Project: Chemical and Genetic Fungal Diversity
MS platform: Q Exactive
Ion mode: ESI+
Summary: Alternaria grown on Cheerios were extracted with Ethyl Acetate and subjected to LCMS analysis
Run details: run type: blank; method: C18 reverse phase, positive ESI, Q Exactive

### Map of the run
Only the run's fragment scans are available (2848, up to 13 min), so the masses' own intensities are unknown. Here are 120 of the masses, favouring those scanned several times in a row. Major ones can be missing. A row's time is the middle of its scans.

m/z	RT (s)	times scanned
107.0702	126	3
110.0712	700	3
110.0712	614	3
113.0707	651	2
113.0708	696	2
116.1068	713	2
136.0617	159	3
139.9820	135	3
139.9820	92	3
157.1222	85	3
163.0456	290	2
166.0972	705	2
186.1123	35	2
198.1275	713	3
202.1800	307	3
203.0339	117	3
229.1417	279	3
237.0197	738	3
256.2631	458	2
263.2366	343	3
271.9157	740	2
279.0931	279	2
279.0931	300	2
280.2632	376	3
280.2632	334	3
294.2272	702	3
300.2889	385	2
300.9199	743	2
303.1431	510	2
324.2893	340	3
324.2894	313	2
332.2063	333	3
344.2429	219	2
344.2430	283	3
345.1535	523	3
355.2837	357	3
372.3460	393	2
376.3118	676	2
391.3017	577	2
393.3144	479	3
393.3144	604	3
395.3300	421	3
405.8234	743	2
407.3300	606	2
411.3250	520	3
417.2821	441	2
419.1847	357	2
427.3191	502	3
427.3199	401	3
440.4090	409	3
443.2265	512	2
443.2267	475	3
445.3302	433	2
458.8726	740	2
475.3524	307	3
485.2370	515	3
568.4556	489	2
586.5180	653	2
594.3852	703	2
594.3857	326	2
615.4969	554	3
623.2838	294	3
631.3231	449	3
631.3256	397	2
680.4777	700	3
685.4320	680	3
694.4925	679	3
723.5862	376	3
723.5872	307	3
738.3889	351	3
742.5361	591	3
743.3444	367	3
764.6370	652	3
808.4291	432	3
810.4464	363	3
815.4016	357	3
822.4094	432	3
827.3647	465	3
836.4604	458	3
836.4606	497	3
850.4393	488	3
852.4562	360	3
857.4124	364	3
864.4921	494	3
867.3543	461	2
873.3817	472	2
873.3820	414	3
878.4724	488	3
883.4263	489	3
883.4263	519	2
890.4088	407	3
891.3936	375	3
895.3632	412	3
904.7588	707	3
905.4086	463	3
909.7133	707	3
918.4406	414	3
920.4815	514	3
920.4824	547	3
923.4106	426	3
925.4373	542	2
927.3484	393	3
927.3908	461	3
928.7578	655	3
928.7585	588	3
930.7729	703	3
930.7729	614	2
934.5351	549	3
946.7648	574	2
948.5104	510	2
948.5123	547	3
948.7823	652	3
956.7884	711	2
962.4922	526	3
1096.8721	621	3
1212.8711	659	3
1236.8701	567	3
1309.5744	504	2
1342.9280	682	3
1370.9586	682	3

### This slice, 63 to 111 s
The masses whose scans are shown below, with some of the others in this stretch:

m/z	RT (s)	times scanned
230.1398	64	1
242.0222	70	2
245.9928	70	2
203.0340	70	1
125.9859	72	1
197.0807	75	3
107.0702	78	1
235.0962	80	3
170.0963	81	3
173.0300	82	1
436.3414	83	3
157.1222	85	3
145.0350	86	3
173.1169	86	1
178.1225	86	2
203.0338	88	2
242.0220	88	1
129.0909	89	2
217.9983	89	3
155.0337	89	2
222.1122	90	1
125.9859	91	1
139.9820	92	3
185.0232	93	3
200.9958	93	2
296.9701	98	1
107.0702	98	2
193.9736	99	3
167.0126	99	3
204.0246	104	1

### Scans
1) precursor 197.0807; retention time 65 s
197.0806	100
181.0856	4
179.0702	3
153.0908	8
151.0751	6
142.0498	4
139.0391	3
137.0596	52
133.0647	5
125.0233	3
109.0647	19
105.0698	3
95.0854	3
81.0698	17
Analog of Terrein (CCCC1CC(=O)C(=O)C1=O); mass difference +42.0106, +C2H2O. Likely C10H12O4, observed as [M+H]+. The link is tentative.
Peak assignments: 197.0806 precursor; 179.0702 C10H11O3+ (H2O lost); 151.0751 C9H11O2+ (CH2O2 lost); 137.0596 C8H9O2+ (C2H4O2 lost); 133.0647 C9H9O+ (CH2O2 + H2O lost); 109.0647 C7H9O+ (C3H4O3 lost); 81.0698 C6H9+

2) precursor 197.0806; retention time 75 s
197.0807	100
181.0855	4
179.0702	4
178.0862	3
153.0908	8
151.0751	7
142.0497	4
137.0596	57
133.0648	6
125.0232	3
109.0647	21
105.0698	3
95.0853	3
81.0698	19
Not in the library, but it fragments like Terrein (CCCC1CC(=O)C(=O)C1=O) offset by +42.0106 = +C2H2O. That gives C10H12O4 ([M+H]+). Treat the relationship as a lead only.
Peak assignments: 197.0807 precursor; 179.0702 C10H11O3+ (H2O lost); 151.0751 C9H11O2+ (CH2O2 lost); 137.0596 C8H9O2+ (C2H4O2 lost); 133.0648 C9H9O+ (CH2O2 + H2O lost); 109.0647 C7H9O+ (C3H4O3 lost); 81.0698 C6H9+

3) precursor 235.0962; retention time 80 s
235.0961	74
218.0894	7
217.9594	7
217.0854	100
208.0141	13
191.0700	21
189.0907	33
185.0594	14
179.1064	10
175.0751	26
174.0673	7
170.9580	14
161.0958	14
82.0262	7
Ion formula C13H15O4+; adduct and structure open.
Peak assignments: 235.0961 precursor; 217.0854 C13H13O3+ (H2O lost); 191.0700 C11H11O3+ (C2H4O lost); 189.0907 C12H13O2+ (CH2O2 lost); 185.0594 C12H9O2+; 179.1064 C11H15O2+ (C2O2 lost); 175.0751 C11H11O2+ (C2H4O2 lost); 161.0958 C11H13O+ (C2H2O3 lost)

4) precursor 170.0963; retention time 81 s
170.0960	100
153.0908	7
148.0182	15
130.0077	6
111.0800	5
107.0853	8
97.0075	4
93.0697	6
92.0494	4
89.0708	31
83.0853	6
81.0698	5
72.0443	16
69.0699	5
Ion formula C12H12N+; adduct and structure open. A better scan would help confirm this.

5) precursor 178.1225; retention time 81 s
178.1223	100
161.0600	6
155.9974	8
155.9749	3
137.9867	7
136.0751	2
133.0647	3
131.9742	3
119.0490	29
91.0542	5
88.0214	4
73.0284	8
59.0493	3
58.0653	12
C11H16NO+; most likely C11H15NO as [M+H]+. No structure assigned.
Peak assignments: 178.1223 precursor; 136.0751 C8H10NO+ (C3H6 lost); 133.0647 C9H9O+ (C2H7N lost); 119.0490 C8H7O+ (C3H9N lost); 91.0542 C7H7+ (C4H9NO lost); 59.0493 C3H7O+; 58.0653 C3H8N+

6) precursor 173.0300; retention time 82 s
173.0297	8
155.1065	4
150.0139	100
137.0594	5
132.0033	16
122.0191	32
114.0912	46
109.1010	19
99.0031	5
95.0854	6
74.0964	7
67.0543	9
Formula: undetermined. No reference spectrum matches.

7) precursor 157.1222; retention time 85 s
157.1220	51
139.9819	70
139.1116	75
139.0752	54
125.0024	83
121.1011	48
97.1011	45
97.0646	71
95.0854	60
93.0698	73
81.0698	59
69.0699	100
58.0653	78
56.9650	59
C9H17O2+; most likely C9H16O2 as [M+H]+. No structure assigned.
Peak assignments: 157.1220 precursor; 139.1116 C9H15O+ (H2O lost); 121.1011 C9H13+ (2 H2O lost); 97.1011 C7H13+ (C2H4O2 lost); 97.0646 C6H9O+ (C3H8O lost); 95.0854 C7H11+ (C2H6O2 lost); 93.0698 C7H9+; 81.0698 C6H9+ (C3H8O2 lost); 69.0699 C5H9+ (C4H8O2 lost)

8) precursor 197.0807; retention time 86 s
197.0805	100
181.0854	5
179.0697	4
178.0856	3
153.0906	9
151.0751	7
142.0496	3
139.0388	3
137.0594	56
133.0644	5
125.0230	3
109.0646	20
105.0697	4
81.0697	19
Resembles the [M+H]+ spectrum of Terrein (CCCC1CC(=O)C(=O)C1=O, m/z 155.0703); the precursor differs by +C2H2O. That gives C10H12O4 ([M+H]+). The scaffold is a hypothesis.
Peak assignments: 197.0805 precursor; 179.0697 C10H11O3+ (H2O lost); 151.0751 C9H11O2+ (CH2O2 lost); 137.0594 C8H9O2+ (C2H4O2 lost); 133.0644 C9H9O+ (CH2O2 + H2O lost); 109.0646 C7H9O+ (C3H4O3 lost); 81.0697 C6H9+

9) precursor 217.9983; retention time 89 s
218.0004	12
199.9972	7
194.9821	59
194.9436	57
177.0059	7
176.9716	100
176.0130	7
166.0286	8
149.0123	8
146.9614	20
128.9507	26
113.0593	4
Likely inorganic or metal-containing ion.

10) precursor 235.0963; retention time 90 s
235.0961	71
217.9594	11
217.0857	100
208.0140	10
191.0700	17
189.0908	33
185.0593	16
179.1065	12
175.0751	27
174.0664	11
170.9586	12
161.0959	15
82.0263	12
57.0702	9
Ion formula C13H15O4+; adduct and structure open.
Peak assignments: 235.0961 precursor; 217.0857 C13H13O3+ (H2O lost); 191.0700 C11H11O3+ (C2H4O lost); 189.0908 C12H13O2+ (CH2O2 lost); 185.0593 C12H9O2+; 179.1065 C11H15O2+ (C2O2 lost); 175.0751 C11H11O2+ (C2H4O2 lost); 174.0664 C11H10O2+•; 161.0959 C11H13O+ (C2H2O3 lost); 57.0702 C4H9+

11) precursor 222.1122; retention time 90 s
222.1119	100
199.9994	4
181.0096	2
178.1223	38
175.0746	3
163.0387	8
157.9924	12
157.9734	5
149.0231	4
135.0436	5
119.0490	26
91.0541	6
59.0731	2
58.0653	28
Ion formula C12H16NO3+; adduct and structure open.
Peak assignments: 222.1119 precursor; 178.1223 C11H16NO+ (CO2 lost); 175.0746 C11H11O2+ (CH5NO lost); 163.0387 C9H7O3+ (C3H9N lost); 149.0231 C8H5O3+ (C4H11N lost); 135.0436 C8H7O2+ (C4H9NO lost); 119.0490 C8H7O+; 91.0541 C7H7+; 58.0653 C3H8N+
Ranked candidates for C12H16NO3 [M]+: C[N+](C)(C)C(C(=O)O)C(=O)c1ccccc1 (in silico) 8%; C[N+](C)(C)CC(=O)c1ccc(C(=O)O)cc1 (in silico) 7%; none of these 85%

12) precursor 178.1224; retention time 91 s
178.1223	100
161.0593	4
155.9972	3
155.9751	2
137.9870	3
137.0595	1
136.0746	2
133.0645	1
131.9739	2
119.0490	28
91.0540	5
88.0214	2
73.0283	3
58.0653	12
C11H16NO+; most likely C11H15NO as [M+H]+. No structure assigned. A better scan would help confirm this.
Peak assignments: 178.1223 precursor; 136.0746 C8H10NO+ (C3H6 lost); 133.0645 C9H9O+ (C2H7N lost); 119.0490 C8H7O+ (C3H9N lost); 91.0540 C7H7+ (C4H9NO lost); 58.0653 C3H8N+

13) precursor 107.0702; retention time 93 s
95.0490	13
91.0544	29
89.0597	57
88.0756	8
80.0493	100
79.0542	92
Ion formula C4H11O3+; adduct and structure open.

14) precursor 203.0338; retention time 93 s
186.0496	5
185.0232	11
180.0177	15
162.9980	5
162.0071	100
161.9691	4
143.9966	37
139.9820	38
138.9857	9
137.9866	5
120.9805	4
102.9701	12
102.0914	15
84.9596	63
Reads as calcium adduct ion (CaC5H11N2O4+).

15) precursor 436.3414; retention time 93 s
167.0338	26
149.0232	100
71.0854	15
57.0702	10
C26H46NO4+; most likely C26H42O4 as [M+NH4]+. No structure assigned. Likely class: Benzene and substituted derivatives.
Peak assignments: 167.0338 C8H7O4+; 149.0232 C8H5O3+; 71.0854 C5H11+; 57.0702 C4H9+
Ranked candidates for C26H42O4 [M+NH4]+: Dinonyl phthalate, CCCCCCCCCOC(=O)c1ccccc1C(=O)OCCCCCCCCC 11%; Octyl decyl phthalate, CCCCCCCCCCOC(=O)c1ccccc1C(=O)OCCCCCCCC 5%; 1-O-heptyl 2-O-undecyl benzene-1,2-dicarboxylate, CCCCCCCCCCCOC(=O)c1ccccc1C(=O)OCCCCCCC 4%; bis(2-ethylheptyl) benzene-1,2-dicarboxylate, CCCCCC(CC)COC(=O)c1ccccc1C(=O)OCC(CC)CCCCC 3%; none of these 77%

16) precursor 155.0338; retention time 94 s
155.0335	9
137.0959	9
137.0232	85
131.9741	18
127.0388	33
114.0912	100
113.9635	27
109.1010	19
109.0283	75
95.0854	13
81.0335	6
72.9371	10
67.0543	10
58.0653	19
C7H7O4+; most likely C7H6O4 as [M+H]+. No structure assigned. Some main peaks are unassigned, so the spectrum may be mixed.

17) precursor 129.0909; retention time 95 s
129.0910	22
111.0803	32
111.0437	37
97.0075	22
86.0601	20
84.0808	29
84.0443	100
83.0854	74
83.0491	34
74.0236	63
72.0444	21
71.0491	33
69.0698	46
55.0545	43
Losses from the precursor: H2O to 111.0803, CH2O2 to 83.0854, C2H6O to 83.0491, C2H4O2 to 69.0698. By mass alone: 111.0803 C7H11O+, 86.0601 C4H8NO+, 84.0808 C5H10N+, 84.0443 C4H6NO+, 83.0854 C6H11+, 83.0491 C5H7O+, 72.0444 C3H6NO+, 71.0491 C4H7O+, 69.0698 C5H9+, 55.0545 C4H7+. Formula: undetermined. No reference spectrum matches.

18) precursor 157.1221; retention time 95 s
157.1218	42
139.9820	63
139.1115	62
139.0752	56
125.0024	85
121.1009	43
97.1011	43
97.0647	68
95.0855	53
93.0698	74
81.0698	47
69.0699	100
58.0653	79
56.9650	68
C9H17O2+; most likely C9H16O2 as [M+H]+. No structure assigned.
Peak assignments: 157.1218 precursor; 139.1115 C9H15O+ (H2O lost); 121.1009 C9H13+ (2 H2O lost); 97.1011 C7H13+ (C2H4O2 lost); 97.0647 C6H9O+ (C3H8O lost); 95.0855 C7H11+ (C2H6O2 lost); 93.0698 C7H9+; 81.0698 C6H9+ (C3H8O2 lost); 69.0699 C5H9+ (C4H8O2 lost)

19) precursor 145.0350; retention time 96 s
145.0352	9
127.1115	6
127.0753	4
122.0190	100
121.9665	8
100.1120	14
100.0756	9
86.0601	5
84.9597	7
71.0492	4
Formula: undetermined. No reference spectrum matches.

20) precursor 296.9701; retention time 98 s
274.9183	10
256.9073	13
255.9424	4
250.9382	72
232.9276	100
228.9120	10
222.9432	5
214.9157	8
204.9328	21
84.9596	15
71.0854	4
Likely inorganic or metal-containing ion.

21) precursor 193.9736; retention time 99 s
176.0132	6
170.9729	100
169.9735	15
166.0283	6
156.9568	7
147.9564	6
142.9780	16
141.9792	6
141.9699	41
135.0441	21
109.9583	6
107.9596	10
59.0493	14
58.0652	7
Formula: undetermined. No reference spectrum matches.

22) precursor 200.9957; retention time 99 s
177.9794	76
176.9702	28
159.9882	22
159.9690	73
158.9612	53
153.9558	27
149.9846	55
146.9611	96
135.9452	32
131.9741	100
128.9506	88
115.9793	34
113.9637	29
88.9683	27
Likely inorganic or metal-containing ion.

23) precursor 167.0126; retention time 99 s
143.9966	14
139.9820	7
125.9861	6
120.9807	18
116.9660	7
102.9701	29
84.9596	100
Likely inorganic or metal-containing ion.

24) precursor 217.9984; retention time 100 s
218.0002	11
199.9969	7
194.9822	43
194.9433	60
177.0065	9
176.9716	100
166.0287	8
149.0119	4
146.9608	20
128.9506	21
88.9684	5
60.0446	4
Likely inorganic or metal-containing ion.

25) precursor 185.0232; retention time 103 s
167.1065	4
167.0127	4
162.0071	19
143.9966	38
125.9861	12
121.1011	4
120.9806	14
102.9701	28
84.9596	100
Reads as calcium adduct ion (CaC5H9N2O3+).

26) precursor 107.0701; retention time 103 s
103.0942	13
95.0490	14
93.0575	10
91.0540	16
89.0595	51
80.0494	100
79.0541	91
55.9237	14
Ion formula C4H11O3+; adduct and structure open.

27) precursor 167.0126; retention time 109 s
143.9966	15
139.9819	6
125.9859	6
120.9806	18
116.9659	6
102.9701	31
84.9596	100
Likely inorganic or metal-containing ion.

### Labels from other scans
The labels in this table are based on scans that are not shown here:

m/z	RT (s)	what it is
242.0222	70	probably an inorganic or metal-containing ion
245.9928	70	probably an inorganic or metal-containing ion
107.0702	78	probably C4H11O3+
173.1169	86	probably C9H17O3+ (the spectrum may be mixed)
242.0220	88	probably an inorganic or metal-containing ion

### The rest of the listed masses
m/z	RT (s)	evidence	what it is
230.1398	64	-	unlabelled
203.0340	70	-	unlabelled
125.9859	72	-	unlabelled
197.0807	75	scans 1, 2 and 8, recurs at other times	probably C10H12O4 [M+H]+ (perhaps background, or a peak's tail)
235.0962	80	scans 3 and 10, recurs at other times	C13H15O4+ (perhaps background, or a peak's tail)
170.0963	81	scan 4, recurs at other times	probably C12H12N+ (perhaps background, or a peak's tail)
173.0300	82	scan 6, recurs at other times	unlabelled (perhaps background, or a peak's tail)
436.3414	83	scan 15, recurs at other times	probably C26H42O4 [M+NH4]+ (perhaps background, or a peak's tail)
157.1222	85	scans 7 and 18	probably C9H16O2 [M+H]+
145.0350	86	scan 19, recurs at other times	unlabelled (perhaps background, or a peak's tail)
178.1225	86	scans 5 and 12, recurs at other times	probably C11H15NO [M+H]+ (perhaps background, or a peak's tail)
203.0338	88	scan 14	probably a calcium adduct ion
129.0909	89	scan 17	unlabelled
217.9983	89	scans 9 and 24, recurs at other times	probably an inorganic or metal-containing ion (perhaps background, or a peak's tail)
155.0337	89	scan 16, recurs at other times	probably C7H6O4 [M+H]+ (the spectrum may be mixed) (perhaps background, or a peak's tail)
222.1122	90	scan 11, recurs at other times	C12H16NO3+ (perhaps background, or a peak's tail)
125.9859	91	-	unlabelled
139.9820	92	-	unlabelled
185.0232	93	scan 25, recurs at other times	probably a calcium adduct ion (perhaps background, or a peak's tail)
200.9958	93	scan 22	probably an inorganic or metal-containing ion
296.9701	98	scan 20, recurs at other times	probably an inorganic or metal-containing ion (perhaps background, or a peak's tail)
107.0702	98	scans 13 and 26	probably C4H11O3+
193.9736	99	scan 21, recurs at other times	unlabelled (perhaps background, or a peak's tail)
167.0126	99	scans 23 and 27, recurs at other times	probably an inorganic or metal-containing ion (perhaps background, or a peak's tail)
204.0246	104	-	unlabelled